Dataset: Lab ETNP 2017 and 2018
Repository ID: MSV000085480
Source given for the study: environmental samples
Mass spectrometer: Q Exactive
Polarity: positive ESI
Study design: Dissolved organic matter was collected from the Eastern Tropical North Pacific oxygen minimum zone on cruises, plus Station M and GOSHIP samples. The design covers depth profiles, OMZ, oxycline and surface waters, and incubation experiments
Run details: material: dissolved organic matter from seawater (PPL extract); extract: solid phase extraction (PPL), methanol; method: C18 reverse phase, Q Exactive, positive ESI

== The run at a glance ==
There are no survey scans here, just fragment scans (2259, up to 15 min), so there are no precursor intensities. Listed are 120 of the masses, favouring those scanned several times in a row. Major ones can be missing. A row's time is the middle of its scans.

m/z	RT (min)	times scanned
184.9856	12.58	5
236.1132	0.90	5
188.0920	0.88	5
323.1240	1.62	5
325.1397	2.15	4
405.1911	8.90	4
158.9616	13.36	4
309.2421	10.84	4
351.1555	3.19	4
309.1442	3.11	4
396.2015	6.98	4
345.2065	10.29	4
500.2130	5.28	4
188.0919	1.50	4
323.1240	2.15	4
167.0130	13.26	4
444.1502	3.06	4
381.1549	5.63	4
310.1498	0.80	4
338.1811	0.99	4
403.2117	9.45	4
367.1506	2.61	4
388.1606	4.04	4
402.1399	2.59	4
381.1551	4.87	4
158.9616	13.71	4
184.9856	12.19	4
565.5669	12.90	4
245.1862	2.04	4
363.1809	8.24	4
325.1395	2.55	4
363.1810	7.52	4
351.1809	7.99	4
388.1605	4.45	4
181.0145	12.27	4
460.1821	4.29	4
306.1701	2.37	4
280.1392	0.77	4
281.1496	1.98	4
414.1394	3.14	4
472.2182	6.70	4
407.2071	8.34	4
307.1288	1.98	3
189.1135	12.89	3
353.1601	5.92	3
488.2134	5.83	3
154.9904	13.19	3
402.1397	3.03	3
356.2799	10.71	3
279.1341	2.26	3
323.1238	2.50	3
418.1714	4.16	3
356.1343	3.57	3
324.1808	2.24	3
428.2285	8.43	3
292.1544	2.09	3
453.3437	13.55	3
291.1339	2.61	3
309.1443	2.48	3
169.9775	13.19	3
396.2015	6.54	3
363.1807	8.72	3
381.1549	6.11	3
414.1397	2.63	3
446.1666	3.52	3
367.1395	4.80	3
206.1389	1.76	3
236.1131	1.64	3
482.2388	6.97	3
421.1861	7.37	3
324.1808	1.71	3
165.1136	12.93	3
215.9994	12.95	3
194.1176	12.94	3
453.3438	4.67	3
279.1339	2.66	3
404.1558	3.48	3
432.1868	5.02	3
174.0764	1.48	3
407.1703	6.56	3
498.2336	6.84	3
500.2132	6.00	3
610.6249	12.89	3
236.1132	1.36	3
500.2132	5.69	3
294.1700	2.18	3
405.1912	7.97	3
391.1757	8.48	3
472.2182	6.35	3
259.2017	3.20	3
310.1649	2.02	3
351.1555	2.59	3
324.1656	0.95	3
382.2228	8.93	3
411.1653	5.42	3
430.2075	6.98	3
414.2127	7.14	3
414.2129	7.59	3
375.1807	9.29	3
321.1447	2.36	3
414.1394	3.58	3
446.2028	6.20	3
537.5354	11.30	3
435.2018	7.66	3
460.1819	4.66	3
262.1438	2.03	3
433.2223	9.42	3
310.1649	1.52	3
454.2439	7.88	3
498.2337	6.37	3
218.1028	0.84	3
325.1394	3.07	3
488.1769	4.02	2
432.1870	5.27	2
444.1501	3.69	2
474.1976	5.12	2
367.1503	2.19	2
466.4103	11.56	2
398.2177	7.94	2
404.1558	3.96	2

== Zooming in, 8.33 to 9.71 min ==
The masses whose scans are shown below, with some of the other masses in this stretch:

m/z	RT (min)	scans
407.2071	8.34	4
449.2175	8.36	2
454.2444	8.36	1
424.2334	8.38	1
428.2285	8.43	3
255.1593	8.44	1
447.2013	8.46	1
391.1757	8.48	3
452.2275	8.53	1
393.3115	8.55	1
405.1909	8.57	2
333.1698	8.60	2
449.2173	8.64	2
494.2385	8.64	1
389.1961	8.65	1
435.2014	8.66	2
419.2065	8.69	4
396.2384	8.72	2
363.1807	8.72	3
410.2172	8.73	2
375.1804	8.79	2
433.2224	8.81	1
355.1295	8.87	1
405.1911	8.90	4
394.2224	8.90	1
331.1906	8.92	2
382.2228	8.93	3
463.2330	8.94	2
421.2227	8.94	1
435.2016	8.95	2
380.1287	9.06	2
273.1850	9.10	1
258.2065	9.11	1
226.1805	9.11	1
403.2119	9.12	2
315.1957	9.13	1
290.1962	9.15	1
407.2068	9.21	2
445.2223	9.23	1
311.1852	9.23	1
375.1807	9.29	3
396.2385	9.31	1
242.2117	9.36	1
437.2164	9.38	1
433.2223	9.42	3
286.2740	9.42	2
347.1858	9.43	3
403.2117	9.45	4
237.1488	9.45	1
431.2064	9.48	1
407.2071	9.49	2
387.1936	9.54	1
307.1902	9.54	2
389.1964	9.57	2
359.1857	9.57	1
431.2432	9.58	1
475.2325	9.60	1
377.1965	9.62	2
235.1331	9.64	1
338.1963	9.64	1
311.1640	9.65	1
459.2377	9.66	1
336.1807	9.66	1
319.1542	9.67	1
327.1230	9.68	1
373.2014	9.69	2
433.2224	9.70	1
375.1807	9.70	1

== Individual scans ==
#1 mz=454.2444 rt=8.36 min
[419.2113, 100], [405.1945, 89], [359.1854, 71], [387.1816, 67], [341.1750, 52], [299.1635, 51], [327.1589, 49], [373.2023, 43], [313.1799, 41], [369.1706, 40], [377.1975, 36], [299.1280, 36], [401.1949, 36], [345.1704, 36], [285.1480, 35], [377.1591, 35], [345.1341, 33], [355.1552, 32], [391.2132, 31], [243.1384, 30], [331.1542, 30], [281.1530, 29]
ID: Likely formula C23H32O8 ([M+NH4]+, ion C23H36NO8+). (p = 0.93).
Assigned peaks: 243.1384 C16H19O2+ | 313.1799 C20H25O3+ | 327.1589 C20H23O4+ | 341.1750 C21H25O4+ | 345.1704 C20H25O5+ | 355.1552 C21H23O5+ | 359.1854 C21H27O5+ | 369.1706 C22H25O5+ | 373.2023 C22H29O5+ | 377.1591 C20H25O7+ | 377.1975 C21H29O6+ | 387.1816 C22H27O6+ | 391.2132 C22H31O6+ | 401.1949 C23H29O6+

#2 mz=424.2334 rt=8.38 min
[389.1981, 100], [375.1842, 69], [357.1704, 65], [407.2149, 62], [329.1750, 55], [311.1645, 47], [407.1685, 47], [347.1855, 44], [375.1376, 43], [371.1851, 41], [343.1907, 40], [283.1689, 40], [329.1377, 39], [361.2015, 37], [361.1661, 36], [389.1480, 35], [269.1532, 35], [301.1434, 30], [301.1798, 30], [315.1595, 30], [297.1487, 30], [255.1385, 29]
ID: Likely formula C22H30O7 ([M+NH4]+, ion C22H34NO7+). (p = 0.95).
Assigned peaks: 283.1689 C19H23O2+ | 297.1487 C19H21O3+ | 301.1798 C19H25O3+ | 311.1645 C20H23O3+ | 315.1595 C19H23O4+ | 329.1377 C19H21O5+ | 329.1750 C20H25O4+ | 343.1907 C21H27O4+ | 347.1855 C20H27O5+ | 357.1704 C21H25O5+ | 361.1661 C20H25O6+ | 361.2015 C21H29O5+ | 371.1851 C22H27O5+

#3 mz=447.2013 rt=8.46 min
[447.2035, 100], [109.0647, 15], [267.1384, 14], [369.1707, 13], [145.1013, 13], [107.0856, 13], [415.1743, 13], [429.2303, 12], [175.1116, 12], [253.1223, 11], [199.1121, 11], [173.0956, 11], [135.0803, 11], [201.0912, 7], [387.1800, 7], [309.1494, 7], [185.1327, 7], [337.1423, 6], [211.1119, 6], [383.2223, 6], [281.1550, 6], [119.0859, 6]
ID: Ion formula probably C24H31O8+. (p = 0.83).
Ranked candidates: Isodunnianin, CC(=O)OC1CC(C)C23CC(=O)OCC(C)(C(C)(O)C(OC(=O)c4ccccc4)C2)C13O as [M+H]+, p=0.09 | Renillafoulin A, CC(=O)OC1CCC(C)=CC2OC(=O)C(C)C2(O)C(OC(C)=O)C2C(C)(O)C(=O)C=CC12C as [M+H-H2O]+, p=0.05 | not listed, p=0.86
Assigned peaks: 107.0856 C8H11+ | 109.0647 C7H9O+ | 119.0859 C9H11+ | 135.0803 C9H11O+ | 145.1013 C11H13+ | 173.0956 C12H13O+ | 175.1116 C12H15O+ | 185.1327 C14H17+ | 199.1121 C14H15O+ | 201.0912 C13H13O2+ | 211.1119 C15H15O+ | 253.1223 C17H17O2+ | 267.1384 C18H19O2+ | 281.1550 C19H21O2+ | 309.1494 C20H21O3+ | 337.1423 C21H21O4+ | 369.1707 C22H25O5+ | 387.1800 C22H27O6+ | 415.1743 C23H27O7+ | 447.2035 precursor

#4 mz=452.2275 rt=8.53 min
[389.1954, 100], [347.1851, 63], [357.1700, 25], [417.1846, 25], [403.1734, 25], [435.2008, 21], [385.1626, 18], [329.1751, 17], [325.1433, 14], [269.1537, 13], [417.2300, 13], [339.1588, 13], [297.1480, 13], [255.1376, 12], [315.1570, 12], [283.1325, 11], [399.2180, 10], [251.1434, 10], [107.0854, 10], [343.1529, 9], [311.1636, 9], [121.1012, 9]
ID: Likely formula C23H30O8 ([M+NH4]+, ion C23H34NO8+). A better scan would help confirm this. (p = 0.92).
Assigned peaks: 107.0854 C8H11+ | 121.1012 C9H13+ | 255.1376 C17H19O2+ | 269.1537 C18H21O2+ | 311.1636 C20H23O3+ | 325.1433 C20H21O4+ | 329.1751 C20H25O4+ | 339.1588 C21H23O4+ | 343.1529 C20H23O5+ | 347.1851 C20H27O5+ | 357.1700 C21H25O5+ | 389.1954 C22H29O6+ | 403.1734 C22H27O7+ | 435.2008 C23H31O8+

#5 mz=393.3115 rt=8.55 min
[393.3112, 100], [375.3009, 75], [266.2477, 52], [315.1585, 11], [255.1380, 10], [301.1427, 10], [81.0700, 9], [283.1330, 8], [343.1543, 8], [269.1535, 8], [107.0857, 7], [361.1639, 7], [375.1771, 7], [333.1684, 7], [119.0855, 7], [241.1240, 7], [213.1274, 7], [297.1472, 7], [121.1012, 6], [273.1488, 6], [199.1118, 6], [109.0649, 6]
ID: Ion formula probably C23H41N2O3+. (p = 0.64).
Assigned peaks: 81.0700 C6H9+ | 107.0857 C8H11+ | 109.0649 C7H9O+ | 119.0855 C9H11+ | 121.1012 C9H13+ | 199.1118 C14H15O+ | 213.1274 C15H17O+ | 266.2477 C17H32NO+ | 375.3009 C23H39N2O2+ | 393.3112 precursor

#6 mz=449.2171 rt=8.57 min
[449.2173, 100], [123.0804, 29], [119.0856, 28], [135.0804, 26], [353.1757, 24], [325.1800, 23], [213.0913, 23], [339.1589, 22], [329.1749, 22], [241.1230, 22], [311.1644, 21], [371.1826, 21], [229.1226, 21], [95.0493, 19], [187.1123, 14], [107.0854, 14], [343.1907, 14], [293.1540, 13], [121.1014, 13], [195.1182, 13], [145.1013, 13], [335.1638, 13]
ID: Ion formula probably C24H33O8+. (p = 0.82).
Assigned peaks: 95.0493 C6H7O+ | 107.0854 C8H11+ | 119.0856 C9H11+ | 121.1014 C9H13+ | 123.0804 C8H11O+ | 135.0804 C9H11O+ | 145.1013 C11H13+ | 187.1123 C13H15O+ | 213.0913 C14H13O2+ | 229.1226 C15H17O2+ | 241.1230 C16H17O2+ | 311.1644 C20H23O3+ | 325.1800 C21H25O3+ | 329.1749 C20H25O4+ | 335.1638 C22H23O3+ | 339.1589 C21H23O4+ | 343.1907 C21H27O4+ | 353.1757 C22H25O4+ | 449.2173 precursor

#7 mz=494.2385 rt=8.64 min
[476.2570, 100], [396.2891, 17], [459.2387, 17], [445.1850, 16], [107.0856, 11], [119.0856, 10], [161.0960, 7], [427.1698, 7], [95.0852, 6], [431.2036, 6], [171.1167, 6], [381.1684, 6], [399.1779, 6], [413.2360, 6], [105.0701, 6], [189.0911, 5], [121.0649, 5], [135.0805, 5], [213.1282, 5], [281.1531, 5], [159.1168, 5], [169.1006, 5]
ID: Low-mass fragments fit 171.1167 C13H15+, 169.1006 C13H13+, 159.1168 C12H15+, 135.0805 C9H11O+, 121.0649 C8H9O+, 119.0856 C9H11+, 107.0856 C8H11+, 105.0701 C8H9+, 95.0852 C7H11+.

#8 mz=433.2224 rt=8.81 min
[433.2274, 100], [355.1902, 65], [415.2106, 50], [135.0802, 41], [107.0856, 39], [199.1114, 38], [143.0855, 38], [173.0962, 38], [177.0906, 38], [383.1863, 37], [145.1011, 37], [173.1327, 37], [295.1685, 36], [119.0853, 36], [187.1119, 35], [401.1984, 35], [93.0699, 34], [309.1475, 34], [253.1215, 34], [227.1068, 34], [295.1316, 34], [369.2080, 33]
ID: Likely formula C24H32O7 ([M+H]+, ion C24H33O7+). (p = 0.71).
Assigned peaks: 93.0699 C7H9+ | 107.0856 C8H11+ | 119.0853 C9H11+ | 135.0802 C9H11O+ | 143.0855 C11H11+ | 145.1011 C11H13+ | 173.0962 C12H13O+ | 173.1327 C13H17+ | 177.0906 C11H13O2+ | 187.1119 C13H15O+ | 199.1114 C14H15O+ | 227.1068 C15H15O2+ | 253.1215 C17H17O2+ | 295.1685 C20H23O2+ | 355.1902 C22H27O4+ | 369.2080 C23H29O4+ | 383.1863 C23H27O5+ | 415.2106 C24H31O6+ | 433.2274 precursor

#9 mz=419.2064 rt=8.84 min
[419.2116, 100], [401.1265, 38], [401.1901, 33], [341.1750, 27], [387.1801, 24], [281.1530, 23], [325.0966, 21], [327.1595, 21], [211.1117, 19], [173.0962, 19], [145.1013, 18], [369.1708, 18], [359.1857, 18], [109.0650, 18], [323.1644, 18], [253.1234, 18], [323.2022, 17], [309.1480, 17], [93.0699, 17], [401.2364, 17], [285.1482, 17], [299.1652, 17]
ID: Precursor loses CH4O to 387.1801, C2H4O2 to 359.1857. Low-mass fragments fit 145.1013 C11H13+, 109.0650 C7H9O+, 93.0699 C7H9+.

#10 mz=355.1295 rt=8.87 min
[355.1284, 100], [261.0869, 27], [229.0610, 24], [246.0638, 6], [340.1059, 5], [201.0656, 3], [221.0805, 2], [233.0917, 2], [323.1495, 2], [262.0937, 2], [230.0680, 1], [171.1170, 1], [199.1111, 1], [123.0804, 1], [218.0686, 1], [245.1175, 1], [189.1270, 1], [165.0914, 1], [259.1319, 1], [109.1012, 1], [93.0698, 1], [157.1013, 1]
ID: Likely formula C19H18N2O5 ([M+H]+, ion C19H19N2O5+). (p = 0.85).
Assigned peaks: 123.0804 C8H11O+ | 171.1170 C13H15+ | 199.1111 C14H15O+ | 201.0656 C11H9N2O2+ | 221.0805 C12H13O4+ | 229.0610 C12H9N2O3+ | 233.0917 C12H13N2O3+ | 245.1175 C15H17O3+ | 246.0638 C12H10N2O4+• | 261.0869 C13H13N2O4+ | 340.1059 C18H16N2O5+• | 355.1284 precursor

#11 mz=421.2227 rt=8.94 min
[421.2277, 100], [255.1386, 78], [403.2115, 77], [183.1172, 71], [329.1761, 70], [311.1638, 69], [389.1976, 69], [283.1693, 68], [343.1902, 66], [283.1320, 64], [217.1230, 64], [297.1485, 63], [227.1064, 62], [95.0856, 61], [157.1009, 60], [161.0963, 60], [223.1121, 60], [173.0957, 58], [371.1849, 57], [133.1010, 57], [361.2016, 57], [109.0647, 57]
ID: Ion formula probably C23H33O7+. (p = 0.61).
Assigned peaks: 95.0856 C7H11+ | 109.0647 C7H9O+ | 133.1010 C10H13+ | 157.1009 C12H13+ | 161.0963 C11H13O+ | 173.0957 C12H13O+ | 183.1172 C14H15+ | 217.1230 C14H17O2+ | 223.1121 C16H15O+ | 227.1064 C15H15O2+ | 255.1386 C17H19O2+ | 283.1693 C19H23O2+ | 311.1638 C20H23O3+ | 329.1761 C20H25O4+ | 343.1902 C21H27O4+ | 361.2016 C21H29O5+ | 371.1849 C22H27O5+ | 389.1976 C22H29O6+ | 403.2115 C23H31O6+

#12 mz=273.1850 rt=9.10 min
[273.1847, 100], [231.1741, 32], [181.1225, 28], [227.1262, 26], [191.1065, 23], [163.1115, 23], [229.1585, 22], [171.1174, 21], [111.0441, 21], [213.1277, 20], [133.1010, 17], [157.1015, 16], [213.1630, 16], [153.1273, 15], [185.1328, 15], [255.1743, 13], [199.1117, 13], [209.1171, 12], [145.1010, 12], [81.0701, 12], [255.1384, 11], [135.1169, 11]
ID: Ion formula C18H25O2+; adduct and structure open. (p = 0.98).
Assigned peaks: 81.0701 C6H9+ | 111.0441 C6H7O2+ | 133.1010 C10H13+ | 135.1169 C10H15+ | 145.1010 C11H13+ | 153.1273 C10H17O+ | 157.1015 C12H13+ | 163.1115 C11H15O+ | 171.1174 C13H15+ | 181.1225 C11H17O2+ | 185.1328 C14H17+ | 191.1065 C12H15O2+ | 199.1117 C14H15O+ | 213.1277 C15H17O+ | 213.1630 C16H21+ | 229.1585 C16H21O+ | 231.1741 C16H23O+ | 255.1743 C18H23O+ | 273.1847 precursor

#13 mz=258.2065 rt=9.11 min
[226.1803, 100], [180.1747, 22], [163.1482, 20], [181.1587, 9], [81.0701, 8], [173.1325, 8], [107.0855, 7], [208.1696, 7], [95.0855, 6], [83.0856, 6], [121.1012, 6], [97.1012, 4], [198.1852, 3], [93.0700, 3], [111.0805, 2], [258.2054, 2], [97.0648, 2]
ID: Likely formula C14H27NO3 ([M+H]+, ion C14H28NO3+). (p = 0.99). Likely class: Fatty Acyls.
Ranked candidates for C14H27NO3 [M+H]+: COC(=O)CCCCCCCCCCCC(N)=O (in silico), p=0.09 | 14-amino-14-oxotetradecanoic acid, NC(=O)CCCCCCCCCCCCC(=O)O (in silico), p=0.03 | not listed, p=0.88
Assigned peaks: 81.0701 C6H9+ | 83.0856 C6H11+ | 95.0855 C7H11+ | 97.1012 C7H13+ | 107.0855 C8H11+ | 121.1012 C9H13+ | 163.1482 C12H19+ | 173.1325 C13H17+ | 180.1747 C12H22N+ | 181.1587 C12H21O+ | 208.1696 C13H22NO+ | 226.1803 C13H24NO2+ | 258.2054 precursor

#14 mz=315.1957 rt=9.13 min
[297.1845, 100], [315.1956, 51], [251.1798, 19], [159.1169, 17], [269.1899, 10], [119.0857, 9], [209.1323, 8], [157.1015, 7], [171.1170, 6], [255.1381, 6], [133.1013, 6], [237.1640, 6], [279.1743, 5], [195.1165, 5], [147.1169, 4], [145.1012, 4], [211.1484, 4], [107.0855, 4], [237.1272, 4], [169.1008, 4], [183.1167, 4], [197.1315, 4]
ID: Ion formula C20H27O3+; adduct and structure open. (p = 1.00).
Assigned peaks: 107.0855 C8H11+ | 119.0857 C9H11+ | 133.1013 C10H13+ | 145.1012 C11H13+ | 147.1169 C11H15+ | 157.1015 C12H13+ | 159.1169 C12H15+ | 171.1170 C13H15+ | 195.1165 C15H15+ | 209.1323 C16H17+ | 211.1484 C16H19+ | 237.1640 C18H21+ | 251.1798 C19H23+ | 255.1381 C17H19O2+ | 269.1899 C19H25O+ | 279.1743 C20H23O+ | 297.1845 C20H25O2+ | 315.1956 precursor

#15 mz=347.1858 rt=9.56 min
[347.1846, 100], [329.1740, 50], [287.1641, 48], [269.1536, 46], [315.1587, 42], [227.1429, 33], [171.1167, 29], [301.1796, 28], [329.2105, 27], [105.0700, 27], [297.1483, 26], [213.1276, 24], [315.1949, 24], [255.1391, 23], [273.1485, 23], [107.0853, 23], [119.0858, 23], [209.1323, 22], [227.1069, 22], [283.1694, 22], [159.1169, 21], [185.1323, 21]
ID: Ion formula C20H27O5+; adduct and structure open. (p = 1.00).
Assigned peaks: 105.0700 C8H9+ | 107.0853 C8H11+ | 119.0858 C9H11+ | 159.1169 C12H15+ | 171.1167 C13H15+ | 185.1323 C14H17+ | 209.1323 C16H17+ | 213.1276 C15H17O+ | 227.1069 C15H15O2+ | 227.1429 C16H19O+ | 255.1391 C17H19O2+ | 269.1536 C18H21O2+ | 273.1485 C17H21O3+ | 283.1694 C19H23O2+ | 287.1641 C18H23O3+ | 297.1483 C19H21O3+ | 301.1796 C19H25O3+ | 315.1587 C19H23O4+ | 329.1740 C20H25O4+ | 347.1846 precursor

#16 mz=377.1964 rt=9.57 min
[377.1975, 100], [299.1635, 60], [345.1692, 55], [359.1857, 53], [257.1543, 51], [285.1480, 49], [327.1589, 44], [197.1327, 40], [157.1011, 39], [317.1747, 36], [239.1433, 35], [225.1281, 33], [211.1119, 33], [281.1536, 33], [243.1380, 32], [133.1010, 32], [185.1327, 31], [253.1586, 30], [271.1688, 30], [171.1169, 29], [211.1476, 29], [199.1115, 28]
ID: Ion formula C21H29O6+; adduct and structure open. (p = 1.00).
Assigned peaks: 133.1010 C10H13+ | 157.1011 C12H13+ | 171.1169 C13H15+ | 185.1327 C14H17+ | 197.1327 C15H17+ | 199.1115 C14H15O+ | 211.1119 C15H15O+ | 211.1476 C16H19+ | 225.1281 C16H17O+ | 239.1433 C17H19O+ | 243.1380 C16H19O2+ | 253.1586 C18H21O+ | 257.1543 C17H21O2+ | 271.1688 C18H23O2+ | 281.1536 C19H21O2+ | 285.1480 C18H21O3+ | 299.1635 C19H23O3+ | 317.1747 C19H25O4+ | 327.1589 C20H23O4+ | 345.1692 C20H25O5+ | 359.1857 C21H27O5+ | 377.1975 precursor

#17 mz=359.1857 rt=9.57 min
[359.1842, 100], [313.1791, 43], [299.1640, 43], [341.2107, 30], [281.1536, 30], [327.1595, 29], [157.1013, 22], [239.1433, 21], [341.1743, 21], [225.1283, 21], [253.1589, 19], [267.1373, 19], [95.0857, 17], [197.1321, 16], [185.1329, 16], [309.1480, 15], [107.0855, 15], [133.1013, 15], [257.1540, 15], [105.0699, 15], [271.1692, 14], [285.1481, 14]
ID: Ion formula C21H27O5+; adduct and structure open. (p = 1.00).
Assigned peaks: 95.0857 C7H11+ | 105.0699 C8H9+ | 107.0855 C8H11+ | 133.1013 C10H13+ | 157.1013 C12H13+ | 185.1329 C14H17+ | 197.1321 C15H17+ | 225.1283 C16H17O+ | 239.1433 C17H19O+ | 253.1589 C18H21O+ | 257.1540 C17H21O2+ | 267.1373 C18H19O2+ | 271.1692 C18H23O2+ | 281.1536 C19H21O2+ | 285.1481 C18H21O3+ | 299.1640 C19H23O3+ | 309.1480 C20H21O3+ | 313.1791 C20H25O3+ | 327.1595 C20H23O4+ | 341.1743 C21H25O4+ | 359.1842 precursor

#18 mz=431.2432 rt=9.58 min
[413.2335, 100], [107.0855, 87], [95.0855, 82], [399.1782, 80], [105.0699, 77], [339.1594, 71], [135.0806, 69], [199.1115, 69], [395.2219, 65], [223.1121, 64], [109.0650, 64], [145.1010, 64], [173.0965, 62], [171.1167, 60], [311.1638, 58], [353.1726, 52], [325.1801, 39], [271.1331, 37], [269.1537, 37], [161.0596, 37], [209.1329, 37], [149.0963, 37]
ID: Ion formula C25H35O6+; adduct and structure open. (p = 0.99).
Assigned peaks: 95.0855 C7H11+ | 105.0699 C8H9+ | 107.0855 C8H11+ | 109.0650 C7H9O+ | 135.0806 C9H11O+ | 145.1010 C11H13+ | 149.0963 C10H13O+ | 161.0596 C10H9O2+ | 171.1167 C13H15+ | 173.0965 C12H13O+ | 199.1115 C14H15O+ | 209.1329 C16H17+ | 223.1121 C16H15O+ | 269.1537 C18H21O2+ | 271.1331 C17H19O3+ | 311.1638 C20H23O3+ | 325.1801 C21H25O3+ | 395.2219 C25H31O4+ | 413.2335 C25H33O5+

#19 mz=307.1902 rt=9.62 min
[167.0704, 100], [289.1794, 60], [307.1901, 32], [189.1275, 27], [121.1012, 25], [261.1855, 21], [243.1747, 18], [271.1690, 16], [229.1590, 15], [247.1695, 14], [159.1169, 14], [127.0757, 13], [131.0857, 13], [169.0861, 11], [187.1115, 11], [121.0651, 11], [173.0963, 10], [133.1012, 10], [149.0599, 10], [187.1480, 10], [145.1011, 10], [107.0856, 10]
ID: Ion formula C18H27O4+; adduct and structure open. (p = 1.00).
Assigned peaks: 107.0856 C8H11+ | 121.0651 C8H9O+ | 121.1012 C9H13+ | 127.0757 C7H11O2+ | 131.0857 C10H11+ | 133.1012 C10H13+ | 145.1011 C11H13+ | 149.0599 C9H9O2+ | 159.1169 C12H15+ | 167.0704 C9H11O3+ | 169.0861 C9H13O3+ | 173.0963 C12H13O+ | 187.1115 C13H15O+ | 187.1480 C14H19+ | 189.1275 C13H17O+ | 229.1590 C16H21O+ | 243.1747 C17H23O+ | 247.1695 C16H23O2+ | 261.1855 C17H25O2+ | 271.1690 C18H23O2+ | 289.1794 C18H25O3+ | 307.1901 precursor

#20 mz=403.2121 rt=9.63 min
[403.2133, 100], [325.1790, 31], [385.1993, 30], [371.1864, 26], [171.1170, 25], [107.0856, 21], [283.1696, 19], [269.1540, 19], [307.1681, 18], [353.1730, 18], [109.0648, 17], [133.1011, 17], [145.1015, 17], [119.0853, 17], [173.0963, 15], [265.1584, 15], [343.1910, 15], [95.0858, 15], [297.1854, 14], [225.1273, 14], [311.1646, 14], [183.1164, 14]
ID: Ion formula C23H31O6+; adduct and structure open. (p = 0.98).
Assigned peaks: 95.0858 C7H11+ | 107.0856 C8H11+ | 109.0648 C7H9O+ | 119.0853 C9H11+ | 133.1011 C10H13+ | 145.1015 C11H13+ | 171.1170 C13H15+ | 173.0963 C12H13O+ | 183.1164 C14H15+ | 225.1273 C16H17O+ | 265.1584 C19H21O+ | 269.1540 C18H21O2+ | 283.1696 C19H23O2+ | 297.1854 C20H25O2+ | 307.1681 C21H23O2+ | 311.1646 C20H23O3+ | 325.1790 C21H25O3+ | 343.1910 C21H27O4+ | 371.1864 C22H27O5+ | 385.1993 C23H29O5+ | 403.2133 precursor

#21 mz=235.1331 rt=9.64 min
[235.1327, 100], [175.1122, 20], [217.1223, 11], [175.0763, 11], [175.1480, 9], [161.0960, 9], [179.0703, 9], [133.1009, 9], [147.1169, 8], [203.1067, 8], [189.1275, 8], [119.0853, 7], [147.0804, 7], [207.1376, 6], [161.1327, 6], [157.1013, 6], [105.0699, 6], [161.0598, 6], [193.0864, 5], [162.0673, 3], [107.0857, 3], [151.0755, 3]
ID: Ion formula C14H19O3+; adduct and structure open. (p = 1.00).
Assigned peaks: 105.0699 C8H9+ | 107.0857 C8H11+ | 119.0853 C9H11+ | 133.1009 C10H13+ | 147.0804 C10H11O+ | 147.1169 C11H15+ | 151.0755 C9H11O2+ | 157.1013 C12H13+ | 161.0598 C10H9O2+ | 161.0960 C11H13O+ | 161.1327 C12H17+ | 162.0673 C10H10O2+• | 175.0763 C11H11O2+ | 175.1122 C12H15O+ | 179.0703 C10H11O3+ | 189.1275 C13H17O+ | 193.0864 C11H13O3+ | 203.1067 C13H15O2+ | 207.1376 C13H19O2+ | 217.1223 C14H17O2+ | 235.1327 precursor

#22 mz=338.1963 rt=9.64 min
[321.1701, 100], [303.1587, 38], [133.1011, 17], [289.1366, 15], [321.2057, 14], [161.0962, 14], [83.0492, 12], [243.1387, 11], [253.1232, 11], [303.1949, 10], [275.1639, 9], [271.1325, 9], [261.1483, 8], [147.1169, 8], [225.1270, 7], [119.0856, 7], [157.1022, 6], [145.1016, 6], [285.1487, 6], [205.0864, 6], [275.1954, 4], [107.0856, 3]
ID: Likely formula C18H24O5 ([M+NH4]+, ion C18H28NO5+). (p = 0.99).
Assigned peaks: 83.0492 C5H7O+ | 119.0856 C9H11+ | 133.1011 C10H13+ | 145.1016 C11H13+ | 147.1169 C11H15+ | 157.1022 C12H13+ | 161.0962 C11H13O+ | 205.0864 C12H13O3+ | 225.1270 C16H17O+ | 243.1387 C16H19O2+ | 253.1232 C17H17O2+ | 261.1483 C16H21O3+ | 271.1325 C17H19O3+ | 275.1639 C17H23O3+ | 285.1487 C18H21O3+ | 303.1587 C18H23O4+ | 321.1701 C18H25O5+

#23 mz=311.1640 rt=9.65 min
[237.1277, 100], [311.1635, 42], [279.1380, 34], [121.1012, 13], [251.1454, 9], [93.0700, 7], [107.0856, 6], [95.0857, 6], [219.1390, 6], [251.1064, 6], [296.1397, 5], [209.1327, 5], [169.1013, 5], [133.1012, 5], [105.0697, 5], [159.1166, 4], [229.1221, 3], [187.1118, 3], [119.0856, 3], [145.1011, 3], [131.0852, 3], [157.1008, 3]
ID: Ion formula C20H23O3+; adduct and structure open. (p = 1.00).
Assigned peaks: 93.0700 C7H9+ | 95.0857 C7H11+ | 105.0697 C8H9+ | 107.0856 C8H11+ | 121.1012 C9H13+ | 133.1012 C10H13+ | 159.1166 C12H15+ | 169.1013 C13H13+ | 209.1327 C16H17+ | 219.1390 C14H19O2+ | 237.1277 C17H17O+ | 251.1064 C17H15O2+ | 279.1380 C19H19O2+ | 311.1635 precursor

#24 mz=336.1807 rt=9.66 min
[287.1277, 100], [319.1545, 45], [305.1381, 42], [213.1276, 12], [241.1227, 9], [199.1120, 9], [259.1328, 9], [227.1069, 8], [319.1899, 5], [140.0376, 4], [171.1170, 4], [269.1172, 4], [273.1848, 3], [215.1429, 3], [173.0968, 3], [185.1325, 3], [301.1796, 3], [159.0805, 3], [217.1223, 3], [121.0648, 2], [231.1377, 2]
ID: Likely formula C18H22O5 ([M+NH4]+, ion C18H26NO5+). (p = 0.99).
Assigned peaks: 171.1170 C13H15+ | 199.1120 C14H15O+ | 213.1276 C15H17O+ | 227.1069 C15H15O2+ | 241.1227 C16H17O2+ | 259.1328 C16H19O3+ | 287.1277 C17H19O4+ | 305.1381 C17H21O5+ | 319.1545 C18H23O5+

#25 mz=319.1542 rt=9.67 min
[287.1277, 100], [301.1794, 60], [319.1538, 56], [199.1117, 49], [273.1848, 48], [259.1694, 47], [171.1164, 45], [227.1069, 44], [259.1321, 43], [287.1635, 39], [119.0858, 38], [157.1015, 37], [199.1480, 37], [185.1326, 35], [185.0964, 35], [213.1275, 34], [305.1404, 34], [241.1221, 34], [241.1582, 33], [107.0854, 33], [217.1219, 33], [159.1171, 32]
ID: Elutes with scan 24, and together they fit one molecule, C18H22O5, as [M+NH4]+ there and [M+H]+ here. So this ion is probably C18H23O5+.
Assigned peaks: 107.0854 C8H11+ | 119.0858 C9H11+ | 157.1015 C12H13+ | 159.1171 C12H15+ | 171.1164 C13H15+ | 185.0964 C13H13O+ | 185.1326 C14H17+ | 199.1117 C14H15O+ | 199.1480 C15H19+ | 213.1275 C15H17O+ | 217.1219 C14H17O2+ | 227.1069 C15H15O2+ | 241.1221 C16H17O2+ | 241.1582 C17H21O+ | 259.1321 C16H19O3+ | 287.1277 C17H19O4+ | 319.1538 precursor

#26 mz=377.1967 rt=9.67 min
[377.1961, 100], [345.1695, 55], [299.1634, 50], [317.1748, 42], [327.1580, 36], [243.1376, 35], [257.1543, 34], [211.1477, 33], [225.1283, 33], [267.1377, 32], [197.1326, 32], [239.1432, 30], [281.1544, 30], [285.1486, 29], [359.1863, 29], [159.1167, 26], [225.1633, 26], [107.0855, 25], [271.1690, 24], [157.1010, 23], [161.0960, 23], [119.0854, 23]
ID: Likely formula C21H28O6 ([M+H]+, ion C21H29O6+). (p = 0.85). Likely class: Prenol lipids.
Assigned peaks: 107.0855 C8H11+ | 119.0854 C9H11+ | 157.1010 C12H13+ | 159.1167 C12H15+ | 161.0960 C11H13O+ | 197.1326 C15H17+ | 211.1477 C16H19+ | 225.1283 C16H17O+ | 225.1633 C17H21+ | 239.1432 C17H19O+ | 243.1376 C16H19O2+ | 257.1543 C17H21O2+ | 267.1377 C18H19O2+ | 271.1690 C18H23O2+ | 281.1544 C19H21O2+ | 285.1486 C18H21O3+ | 299.1634 C19H23O3+ | 317.1748 C19H25O4+ | 327.1580 C20H23O4+ | 345.1695 C20H25O5+ | 359.1863 C21H27O5+ | 377.1961 precursor

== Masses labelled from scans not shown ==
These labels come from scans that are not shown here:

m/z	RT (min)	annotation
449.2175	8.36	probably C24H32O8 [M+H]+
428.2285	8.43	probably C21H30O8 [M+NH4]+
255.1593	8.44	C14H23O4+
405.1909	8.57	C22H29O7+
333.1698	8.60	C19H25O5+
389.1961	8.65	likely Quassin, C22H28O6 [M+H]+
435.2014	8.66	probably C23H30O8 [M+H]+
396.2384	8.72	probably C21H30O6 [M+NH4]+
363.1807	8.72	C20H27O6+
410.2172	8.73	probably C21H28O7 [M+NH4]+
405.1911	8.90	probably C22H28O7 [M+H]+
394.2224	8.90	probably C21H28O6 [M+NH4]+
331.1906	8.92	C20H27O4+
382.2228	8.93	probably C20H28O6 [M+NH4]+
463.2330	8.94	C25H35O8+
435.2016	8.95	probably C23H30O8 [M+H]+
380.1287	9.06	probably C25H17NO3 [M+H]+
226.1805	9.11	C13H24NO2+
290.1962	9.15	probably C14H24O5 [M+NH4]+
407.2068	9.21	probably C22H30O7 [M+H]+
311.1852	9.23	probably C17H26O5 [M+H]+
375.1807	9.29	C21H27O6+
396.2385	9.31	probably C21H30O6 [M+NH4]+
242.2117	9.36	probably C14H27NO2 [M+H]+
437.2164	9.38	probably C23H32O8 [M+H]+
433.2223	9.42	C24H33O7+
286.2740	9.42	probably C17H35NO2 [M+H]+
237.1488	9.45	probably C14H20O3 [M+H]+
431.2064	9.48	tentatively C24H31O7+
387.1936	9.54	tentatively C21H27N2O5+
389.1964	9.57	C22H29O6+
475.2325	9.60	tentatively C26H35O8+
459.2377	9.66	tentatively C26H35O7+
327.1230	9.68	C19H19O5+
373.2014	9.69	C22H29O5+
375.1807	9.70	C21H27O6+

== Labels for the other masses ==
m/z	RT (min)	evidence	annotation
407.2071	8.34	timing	probably [M+H]+ of the molecule that gives 424.2334 (C22H30O7)
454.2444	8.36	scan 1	probably C23H32O8 [M+NH4]+
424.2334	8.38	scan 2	probably C22H30O7 [M+NH4]+
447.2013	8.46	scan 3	tentatively C24H31O8+
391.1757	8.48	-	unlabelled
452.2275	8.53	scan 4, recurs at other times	probably C23H30O8 [M+NH4]+ (perhaps background, or a peak's tail)
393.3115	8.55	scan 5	tentatively C23H41N2O3+
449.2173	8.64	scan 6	tentatively C24H33O8+
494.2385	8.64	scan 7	unlabelled
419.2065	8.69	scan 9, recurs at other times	unlabelled (perhaps background, or a peak's tail)
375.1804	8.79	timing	probably [M+H-H2O]+ of the molecule that gives 410.2172 (C21H28O7)
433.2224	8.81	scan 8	probably C24H32O7 [M+H]+
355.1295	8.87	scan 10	probably C19H18N2O5 [M+H]+
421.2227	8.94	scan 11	tentatively C23H33O7+
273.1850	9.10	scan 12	C18H25O2+
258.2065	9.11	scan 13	probably C14H27NO3 [M+H]+
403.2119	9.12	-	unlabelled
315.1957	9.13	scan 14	C20H27O3+
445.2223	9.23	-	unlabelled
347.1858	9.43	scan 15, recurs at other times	C20H27O5+ (perhaps background, or a peak's tail)
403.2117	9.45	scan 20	C23H31O6+
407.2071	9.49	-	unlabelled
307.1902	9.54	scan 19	C18H27O4+
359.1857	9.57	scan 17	C21H27O5+
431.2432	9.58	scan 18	C25H35O6+
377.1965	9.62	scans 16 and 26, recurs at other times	probably C21H28O6 [M+H]+ (perhaps background, or a peak's tail)
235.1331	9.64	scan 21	C14H19O3+
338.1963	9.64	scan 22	probably C18H24O5 [M+NH4]+
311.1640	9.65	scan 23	C20H23O3+
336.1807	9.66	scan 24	probably C18H22O5 [M+NH4]+
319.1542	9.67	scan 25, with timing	probably [M+H]+ of the molecule that gives 336.1807 (C18H22O5)
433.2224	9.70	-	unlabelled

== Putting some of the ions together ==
- At 8.38 min, 2 masses probably come from one molecule, C22H30O7: 424.2334 [M+NH4]+ and 407.2071 [M+H]+.
- At 8.73 min, 2 masses probably come from one molecule, C21H28O7: 410.2172 [M+NH4]+ and 375.1804 [M+H-H2O]+.
- At 9.66 min, 2 masses probably come from one molecule, C18H22O5: 336.1807 [M+NH4]+ and 319.1542 [M+H]+.